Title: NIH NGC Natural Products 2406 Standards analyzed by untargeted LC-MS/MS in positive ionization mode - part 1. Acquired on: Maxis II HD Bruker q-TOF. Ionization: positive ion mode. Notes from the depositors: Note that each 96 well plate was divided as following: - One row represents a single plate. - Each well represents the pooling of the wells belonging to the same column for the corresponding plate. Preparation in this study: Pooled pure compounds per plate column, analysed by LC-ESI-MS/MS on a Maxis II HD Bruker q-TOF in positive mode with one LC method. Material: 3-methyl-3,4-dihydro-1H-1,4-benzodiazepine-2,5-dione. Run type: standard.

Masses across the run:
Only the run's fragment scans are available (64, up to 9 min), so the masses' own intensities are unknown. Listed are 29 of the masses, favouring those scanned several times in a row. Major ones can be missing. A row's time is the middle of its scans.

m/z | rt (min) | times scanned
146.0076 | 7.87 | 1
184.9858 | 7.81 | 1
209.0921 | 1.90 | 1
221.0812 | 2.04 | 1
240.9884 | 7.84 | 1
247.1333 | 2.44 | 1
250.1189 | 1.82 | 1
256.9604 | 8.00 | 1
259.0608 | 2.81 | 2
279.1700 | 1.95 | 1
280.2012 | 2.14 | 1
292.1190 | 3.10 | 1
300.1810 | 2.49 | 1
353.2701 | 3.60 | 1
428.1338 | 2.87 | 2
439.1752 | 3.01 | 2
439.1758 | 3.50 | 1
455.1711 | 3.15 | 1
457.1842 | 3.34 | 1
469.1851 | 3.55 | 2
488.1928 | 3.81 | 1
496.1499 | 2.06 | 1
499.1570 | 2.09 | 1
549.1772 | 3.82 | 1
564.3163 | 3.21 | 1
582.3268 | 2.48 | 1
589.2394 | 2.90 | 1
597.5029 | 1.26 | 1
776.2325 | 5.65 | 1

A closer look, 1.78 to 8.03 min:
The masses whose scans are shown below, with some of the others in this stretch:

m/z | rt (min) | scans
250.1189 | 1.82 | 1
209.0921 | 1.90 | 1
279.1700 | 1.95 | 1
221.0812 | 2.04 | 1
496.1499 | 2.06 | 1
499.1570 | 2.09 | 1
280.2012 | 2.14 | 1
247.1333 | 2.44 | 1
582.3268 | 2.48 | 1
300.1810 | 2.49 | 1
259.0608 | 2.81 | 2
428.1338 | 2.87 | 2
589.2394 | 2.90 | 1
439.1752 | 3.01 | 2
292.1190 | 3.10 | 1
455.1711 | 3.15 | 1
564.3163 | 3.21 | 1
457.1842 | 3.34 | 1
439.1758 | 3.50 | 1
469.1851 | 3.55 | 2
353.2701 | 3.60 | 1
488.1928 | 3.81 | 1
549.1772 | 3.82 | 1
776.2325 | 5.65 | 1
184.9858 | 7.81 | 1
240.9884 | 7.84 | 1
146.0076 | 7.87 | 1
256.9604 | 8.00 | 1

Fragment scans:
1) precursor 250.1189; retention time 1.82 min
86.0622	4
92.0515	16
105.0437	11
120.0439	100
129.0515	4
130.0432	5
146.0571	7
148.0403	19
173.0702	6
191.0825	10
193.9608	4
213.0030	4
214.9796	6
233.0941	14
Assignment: [M+H]+ of C12H15N3O3; best candidate, uncertain: 2-[[(2S)-2-acetamidopropanoyl]amino]benzamide, CC(=O)NC(C)C(=O)Nc1ccccc1C(N)=O. Estimated probability 0.57.
Chance of each structure for C12H15N3O3 [M+H]+:
- 2-[[(2S)-2-acetamidopropanoyl]amino]benzamide, CC(=O)NC(C)C(=O)Nc1ccccc1C(N)=O, p=0.57
- none of these, p=0.43
Annotated peaks:
- m/z 105.0437 C6H5N2+ loss of C6H11NO3
- m/z 120.0439 C7H6NO+ loss of C5H10N2O2
- m/z 146.0571 C4H8N3O3+ loss of C8H8
- m/z 148.0403 C8H6NO2+ loss of C4H10N2O
- m/z 173.0702 C10H9N2O+ loss of C2H7NO2
- m/z 191.0825 C10H11N2O2+ loss of C2H5NO
- m/z 233.0941 C12H13N2O3+ loss of NH3

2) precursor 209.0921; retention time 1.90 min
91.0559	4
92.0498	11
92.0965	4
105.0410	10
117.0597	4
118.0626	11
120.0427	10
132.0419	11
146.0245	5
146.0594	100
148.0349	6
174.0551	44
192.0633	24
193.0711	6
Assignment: [M+H]+ of C10H12N2O3: Kynurenine, Nc1ccccc1C(=O)CC(N)C(=O)O. Estimated probability 0.92.
Chance of each structure for C10H12N2O3 [M+H]+:
- Kynurenine, Nc1ccccc1C(=O)CC(N)C(=O)O, p=0.92
- none of these, p=0.08
Annotated peaks:
- m/z 92.0498 C6H6N+ (piece *c1ccccc1N)
- m/z 120.0427 C7H6NO+ (piece *C(=O)c1ccccc1N)
- m/z 146.0594 C9H8NO+ loss of CH5NO2
- m/z 174.0551 C10H8NO2+ loss of H2O + NH3
- m/z 192.0633 C10H10NO3+ loss of NH3

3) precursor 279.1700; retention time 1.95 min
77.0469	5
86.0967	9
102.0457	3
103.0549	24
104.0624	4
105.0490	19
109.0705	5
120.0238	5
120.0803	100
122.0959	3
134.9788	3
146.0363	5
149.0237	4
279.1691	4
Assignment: [M+H]+ of C15H22N2O3; a weak lead is 2-[[(2S)-2-amino-3-phenylpropanoyl]amino]hexanoic acid, CCCCC(NC(=O)C(N)Cc1ccccc1)C(=O)O or something close to it. Estimated probability 0.52.
Annotated peaks:
- m/z 86.0967 C5H12N+ loss of C10H11NO3
- m/z 103.0549 C8H7+ loss of C7H16N2O3
- m/z 120.0803 C8H10N+ loss of C7H13NO3
- m/z 279.1691 C15H23N2O3+ (precursor)

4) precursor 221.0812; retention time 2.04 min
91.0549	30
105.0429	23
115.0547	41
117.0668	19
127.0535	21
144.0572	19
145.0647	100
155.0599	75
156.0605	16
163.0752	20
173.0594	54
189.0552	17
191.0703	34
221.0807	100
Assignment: Composition C12H13O4+; not identified further. Estimated probability 1.00.
Annotated peaks:
- m/z 91.0549 C7H7+ loss of C5H6O4
- m/z 115.0547 C9H7+ loss of C3H6O4
- m/z 127.0535 C10H7+ loss of C2H6O4
- m/z 145.0647 C10H9O+ loss of C2H4O3
- m/z 163.0752 C10H11O2+ loss of C2H2O2
- m/z 173.0594 C11H9O2+ loss of CH4O2
- m/z 189.0552 C11H9O3+ loss of CH4O
- m/z 191.0703 C11H11O3+ loss of CH2O
- m/z 221.0807 C12H13O4+ (precursor)

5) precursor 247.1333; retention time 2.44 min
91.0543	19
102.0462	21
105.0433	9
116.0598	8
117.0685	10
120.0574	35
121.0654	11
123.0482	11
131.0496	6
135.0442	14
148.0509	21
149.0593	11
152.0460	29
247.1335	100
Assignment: Best ion formula, uncertain: C15H19O3+. Estimated probability 0.82.
Annotated peaks:
- m/z 91.0543 C7H7+ loss of C8H12O3
- m/z 117.0685 C9H9+ loss of C6H10O3
- m/z 121.0654 C8H9O+ loss of C7H10O2
- m/z 131.0496 C9H7O+ loss of C6H12O2
- m/z 135.0442 C8H7O2+ loss of C7H12O
- m/z 149.0593 C9H9O2+ loss of C6H10O
- m/z 247.1335 C15H19O3+ (precursor)

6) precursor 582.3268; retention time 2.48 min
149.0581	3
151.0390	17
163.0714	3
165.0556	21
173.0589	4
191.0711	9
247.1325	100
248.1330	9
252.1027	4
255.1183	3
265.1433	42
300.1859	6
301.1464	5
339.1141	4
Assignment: [2M+NH4]+ of C15H22O5: 4-(2,7-dihydroxy-6-methylheptan-2-yl)-3-hydroxybenzoic acid, CC(CO)CCCC(C)(O)c1ccc(C(=O)O)cc1O. Estimated probability 0.92. Likely class: Prenol lipids. Another ion of the same compound would help confirm this.
Annotated peaks:
- m/z 151.0390 C8H7O3+
- m/z 165.0556 C9H9O3+
- m/z 191.0711 C11H11O3+
- m/z 247.1325 C15H19O3+
- m/z 252.1027 C16H14NO2+
- m/z 265.1433 C15H21O4+

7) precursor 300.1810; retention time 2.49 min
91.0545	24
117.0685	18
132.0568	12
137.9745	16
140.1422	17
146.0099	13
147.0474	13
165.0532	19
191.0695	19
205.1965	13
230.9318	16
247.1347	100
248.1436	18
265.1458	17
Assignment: Appears at about the same time as scan 6, and together they fit one molecule, C15H22O5, as [2M+NH4]+ there and [M+NH4]+ here. [M+NH4]+ of C15H22O5: 4-(2,7-dihydroxy-6-methylheptan-2-yl)-3-hydroxybenzoic acid, CC(CO)CCCC(C)(O)c1ccc(C(=O)O)cc1O. Estimated probability 1.00.
Chance of each structure for C15H22O5 [M+NH4]+:
- 4-(2,7-dihydroxy-6-methylheptan-2-yl)-3-hydroxybenzoic acid, CC(CO)CCCC(C)(O)c1ccc(C(=O)O)cc1O, p=1.00
- none of these, p=0.00
Annotated peaks:
- m/z 91.0545 C7H7+
- m/z 117.0685 C9H9+
- m/z 165.0532 C9H9O3+
- m/z 247.1347 C15H19O3+ loss of 2 H2O + NH3
- m/z 265.1458 C15H21O4+ loss of H2O + NH3

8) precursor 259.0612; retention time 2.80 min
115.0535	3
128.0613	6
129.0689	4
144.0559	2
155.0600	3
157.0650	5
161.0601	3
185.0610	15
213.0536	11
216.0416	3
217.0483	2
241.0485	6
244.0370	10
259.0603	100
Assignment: Ion C14H11O5+, likely [M+H]+ of C14H10O5; structure open. Estimated probability 0.97.
Annotated peaks:
- m/z 115.0535 C9H7+ loss of C5H4O5
- m/z 129.0689 C10H9+ loss of C4H2O5
- m/z 157.0650 C11H9O+ loss of C3H2O4
- m/z 161.0601 C10H9O2+ loss of C4H2O3
- m/z 185.0610 C12H9O2+ loss of C2H2O3
- m/z 213.0536 C13H9O3+ loss of CH2O2
- m/z 217.0483 C12H9O4+ loss of C2H2O
- m/z 241.0485 C14H9O4+ loss of H2O
- m/z 259.0603 C14H11O5+ (precursor)

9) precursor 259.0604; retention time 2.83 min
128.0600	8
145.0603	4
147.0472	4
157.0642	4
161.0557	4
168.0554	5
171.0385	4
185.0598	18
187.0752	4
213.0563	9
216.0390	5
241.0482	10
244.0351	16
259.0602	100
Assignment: [M+H]+ of C14H10O5; a weak lead is Alternariol, Cc1cc(O)cc2oc(=O)c3c(O)cc(O)cc3c12 or something close to it. Estimated probability 0.58.
Chance of each structure for C14H10O5 [M+H]+:
- Alternariol, Cc1cc(O)cc2oc(=O)c3c(O)cc(O)cc3c12, p=0.28
- Norlichexanthone, Cc1cc(O)cc2oc3cc(O)cc(O)c3c(=O)c12, p=0.21
- none of these, p=0.51
Annotated peaks:
- m/z 157.0642 C11H9O+ loss of C3H2O4
- m/z 185.0598 C12H9O2+ loss of C2H2O3
- m/z 187.0752 C12H11O2+ loss of C2O3
- m/z 213.0563 C13H9O3+ loss of CH2O2
- m/z 241.0482 C14H9O4+ loss of H2O
- m/z 259.0602 C14H11O5+ (precursor)

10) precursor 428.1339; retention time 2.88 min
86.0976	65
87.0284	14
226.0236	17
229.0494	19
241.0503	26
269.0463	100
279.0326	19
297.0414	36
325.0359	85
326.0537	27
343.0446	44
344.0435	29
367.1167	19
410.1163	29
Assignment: Best ion formula, uncertain: C22H22NO8+. Estimated probability 0.54.
Annotated peaks:
- m/z 86.0976 C5H12N+
- m/z 229.0494 C13H9O4+ loss of C9H13NO4
- m/z 241.0503 C14H9O4+ loss of C8H13NO4
- m/z 269.0463 C15H9O5+ loss of C7H13NO3
- m/z 297.0414 C16H9O6+ loss of C6H13NO2
- m/z 325.0359 C17H9O7+ loss of C5H13NO
- m/z 343.0446 C17H11O8+ loss of C5H11N
- m/z 344.0435 C16H10NO8+ loss of C6H12
- m/z 367.1167 C21H19O6+ loss of CH3NO2

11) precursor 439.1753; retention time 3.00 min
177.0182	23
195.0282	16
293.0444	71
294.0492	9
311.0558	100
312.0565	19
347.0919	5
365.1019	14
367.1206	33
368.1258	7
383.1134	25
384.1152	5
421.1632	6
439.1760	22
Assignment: Ion C25H27O7+, likely [M+H]+ of C25H26O7; structure open. Estimated probability 0.95.
Annotated peaks:
- m/z 177.0182 C9H5O4+
- m/z 195.0282 C9H7O5+
- m/z 293.0444 C17H9O5+ loss of C8H18O2
- m/z 311.0558 C17H11O6+ loss of C8H16O
- m/z 365.1019 C21H17O6+ loss of C4H10O
- m/z 367.1206 C21H19O6+ loss of C4H8O
- m/z 383.1134 C21H19O7+ loss of C4H8
- m/z 421.1632 C25H25O6+ loss of H2O
- m/z 439.1760 C25H27O7+ (precursor)

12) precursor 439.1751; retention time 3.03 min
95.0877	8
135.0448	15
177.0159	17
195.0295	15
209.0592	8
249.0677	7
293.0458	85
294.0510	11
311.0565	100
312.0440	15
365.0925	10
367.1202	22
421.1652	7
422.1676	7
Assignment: Ion C25H27O7+, likely [M+H]+ of C25H26O7; structure open. Estimated probability 0.86.
Annotated peaks:
- m/z 135.0448 C8H7O2+
- m/z 195.0295 C9H7O5+
- m/z 209.0592 C14H9O2+
- m/z 293.0458 C17H9O5+ loss of C8H18O2
- m/z 311.0565 C17H11O6+ loss of C8H16O
- m/z 367.1202 C21H19O6+ loss of C4H8O
- m/z 421.1652 C25H25O6+ loss of H2O

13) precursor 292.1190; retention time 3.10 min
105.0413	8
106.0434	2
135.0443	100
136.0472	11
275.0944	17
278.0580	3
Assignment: Composition C15H18NO5+; not identified further. Estimated probability 0.98.
Annotated peaks:
- m/z 135.0443 C8H7O2+ loss of C7H11NO3
- m/z 275.0944 C15H15O5+ loss of NH3

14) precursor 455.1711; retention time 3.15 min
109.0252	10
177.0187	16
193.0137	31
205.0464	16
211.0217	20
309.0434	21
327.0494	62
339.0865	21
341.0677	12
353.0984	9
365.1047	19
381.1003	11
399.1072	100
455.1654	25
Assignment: Ion C25H27O8+, likely [M+H]+ of C25H26O8; structure open. This scan alone may not settle the call. Estimated probability 0.73.
Annotated peaks:
- m/z 177.0187 C9H5O4+
- m/z 193.0137 C9H5O5+
- m/z 211.0217 C9H7O6+
- m/z 327.0494 C17H11O7+ loss of C8H16O
- m/z 339.0865 C19H15O6+ loss of C6H12O2
- m/z 341.0677 C18H13O7+ loss of C7H14O
- m/z 353.0984 C20H17O6+ loss of C5H10O2
- m/z 365.1047 C21H17O6+ loss of C4H10O2
- m/z 381.1003 C21H17O7+ loss of C4H10O
- m/z 399.1072 C21H19O8+ loss of C4H8
- m/z 455.1654 C25H27O8+ (precursor)

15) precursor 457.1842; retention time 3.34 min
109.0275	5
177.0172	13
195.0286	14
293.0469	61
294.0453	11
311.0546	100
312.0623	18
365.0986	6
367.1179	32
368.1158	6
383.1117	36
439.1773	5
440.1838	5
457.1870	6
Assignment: Ion C25H29O8+, likely [M+H]+ of C25H28O8; structure open. Estimated probability 0.80.
Annotated peaks:
- m/z 109.0275 C6H5O2+
- m/z 177.0172 C9H5O4+
- m/z 195.0286 C9H7O5+
- m/z 311.0546 C17H11O6+ loss of C8H18O2
- m/z 367.1179 C21H19O6+ loss of C4H10O2
- m/z 383.1117 C21H19O7+ loss of C4H10O
- m/z 439.1773 C25H27O7+ loss of H2O
- m/z 457.1870 C25H29O8+ (precursor)

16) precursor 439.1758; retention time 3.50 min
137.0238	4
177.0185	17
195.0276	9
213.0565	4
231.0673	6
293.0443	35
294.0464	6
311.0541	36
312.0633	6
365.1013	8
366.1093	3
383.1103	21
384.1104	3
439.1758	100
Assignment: Ion C25H27O7+, likely [M+H]+ of C25H26O7; structure open. Estimated probability 0.93.
Annotated peaks:
- m/z 137.0238 C7H5O3+
- m/z 177.0185 C9H5O4+
- m/z 195.0276 C9H7O5+
- m/z 213.0565 C13H9O3+
- m/z 231.0673 C13H11O4+
- m/z 293.0443 C17H9O5+ loss of C8H18O2
- m/z 311.0541 C17H11O6+ loss of C8H16O
- m/z 365.1013 C21H17O6+ loss of C4H10O
- m/z 383.1103 C21H19O7+ loss of C4H8
- m/z 439.1758 C25H27O7+ (precursor)

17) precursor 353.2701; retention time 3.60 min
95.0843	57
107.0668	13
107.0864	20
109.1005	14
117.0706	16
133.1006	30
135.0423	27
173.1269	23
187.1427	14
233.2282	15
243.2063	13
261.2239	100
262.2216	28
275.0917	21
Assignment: Best ion formula, uncertain: C21H37O4+. Estimated probability 0.86. Likely class: Fatty Acyls.
Annotated peaks:
- m/z 95.0843 C7H11+
- m/z 107.0864 C8H11+
- m/z 109.1005 C8H13+
- m/z 117.0706 C9H9+
- m/z 133.1006 C10H13+
- m/z 135.0423 C8H7O2+
- m/z 233.2282 C17H29+ loss of C4H8O4
- m/z 261.2239 C18H29O+ loss of C3H8O3

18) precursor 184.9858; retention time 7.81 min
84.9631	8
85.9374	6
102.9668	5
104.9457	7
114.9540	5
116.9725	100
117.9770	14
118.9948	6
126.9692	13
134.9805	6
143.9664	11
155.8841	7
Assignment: Reads as inorganic or metal-containing ion. Estimated probability 0.80.

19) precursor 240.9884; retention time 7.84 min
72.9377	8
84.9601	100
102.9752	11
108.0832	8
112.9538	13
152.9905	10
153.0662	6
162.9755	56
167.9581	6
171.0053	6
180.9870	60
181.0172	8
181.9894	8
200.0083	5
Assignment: Reads as inorganic or metal-containing ion. Estimated probability 0.80.

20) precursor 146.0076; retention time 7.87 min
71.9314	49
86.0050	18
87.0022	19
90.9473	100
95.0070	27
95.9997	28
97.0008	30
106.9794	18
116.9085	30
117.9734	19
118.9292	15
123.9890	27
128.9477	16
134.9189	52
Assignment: Reads as inorganic or metal-containing ion. This scan alone may not settle the call. Estimated probability 0.78.

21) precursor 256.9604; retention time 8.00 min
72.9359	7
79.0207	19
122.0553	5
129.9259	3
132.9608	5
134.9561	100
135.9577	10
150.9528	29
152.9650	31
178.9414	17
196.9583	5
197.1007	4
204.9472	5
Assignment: Reads as inorganic or metal-containing ion. Estimated probability 0.80.

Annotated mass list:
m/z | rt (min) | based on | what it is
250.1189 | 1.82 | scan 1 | tentatively 2-[[(2S)-2-acetamidopropanoyl]amino]benzamide, C12H15N3O3 [M+H]+
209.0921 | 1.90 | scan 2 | Kynurenine, C10H12N2O3 [M+H]+
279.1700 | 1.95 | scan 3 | tentatively 2-[[(2S)-2-amino-3-phenylpropanoyl]amino]hexanoic acid or an isomer, C15H22N2O3 [M+H]+
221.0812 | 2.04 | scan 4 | C12H13O4+
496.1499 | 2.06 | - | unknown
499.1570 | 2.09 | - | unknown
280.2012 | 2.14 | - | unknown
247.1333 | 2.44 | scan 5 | tentatively C15H19O3+
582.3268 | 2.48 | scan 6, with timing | probably [2M+NH4]+ of the molecule that gives 300.1810 (C15H22O5)
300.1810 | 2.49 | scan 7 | 4-(2,7-dihydroxy-6-methylheptan-2-yl)-3-hydroxybenzoic acid, C15H22O5 [M+NH4]+
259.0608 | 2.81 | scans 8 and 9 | tentatively Alternariol or an isomer, C14H10O5 [M+H]+
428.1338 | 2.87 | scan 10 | tentatively C22H22NO8+
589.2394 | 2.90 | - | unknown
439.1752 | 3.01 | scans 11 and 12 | probably C25H26O7 [M+H]+
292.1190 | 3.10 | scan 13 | C15H18NO5+
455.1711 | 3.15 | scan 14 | probably C25H26O8 [M+H]+
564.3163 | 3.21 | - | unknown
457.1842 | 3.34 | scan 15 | probably C25H28O8 [M+H]+
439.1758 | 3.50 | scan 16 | probably C25H26O7 [M+H]+
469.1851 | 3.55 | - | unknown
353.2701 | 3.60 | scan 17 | tentatively C21H37O4+
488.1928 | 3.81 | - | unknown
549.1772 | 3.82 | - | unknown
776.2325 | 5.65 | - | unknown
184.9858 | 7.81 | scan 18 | probably an inorganic or metal-containing ion
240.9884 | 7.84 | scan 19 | probably an inorganic or metal-containing ion
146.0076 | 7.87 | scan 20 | probably an inorganic or metal-containing ion
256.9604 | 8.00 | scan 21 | probably an inorganic or metal-containing ion

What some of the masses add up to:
- At 2.49 min, 2 masses probably come from one molecule, 4-(2,7-dihydroxy-6-methylheptan-2-yl)-3-hydroxybenzoic acid (C15H22O5): 300.1810 [M+NH4]+ and 582.3268 [2M+NH4]+.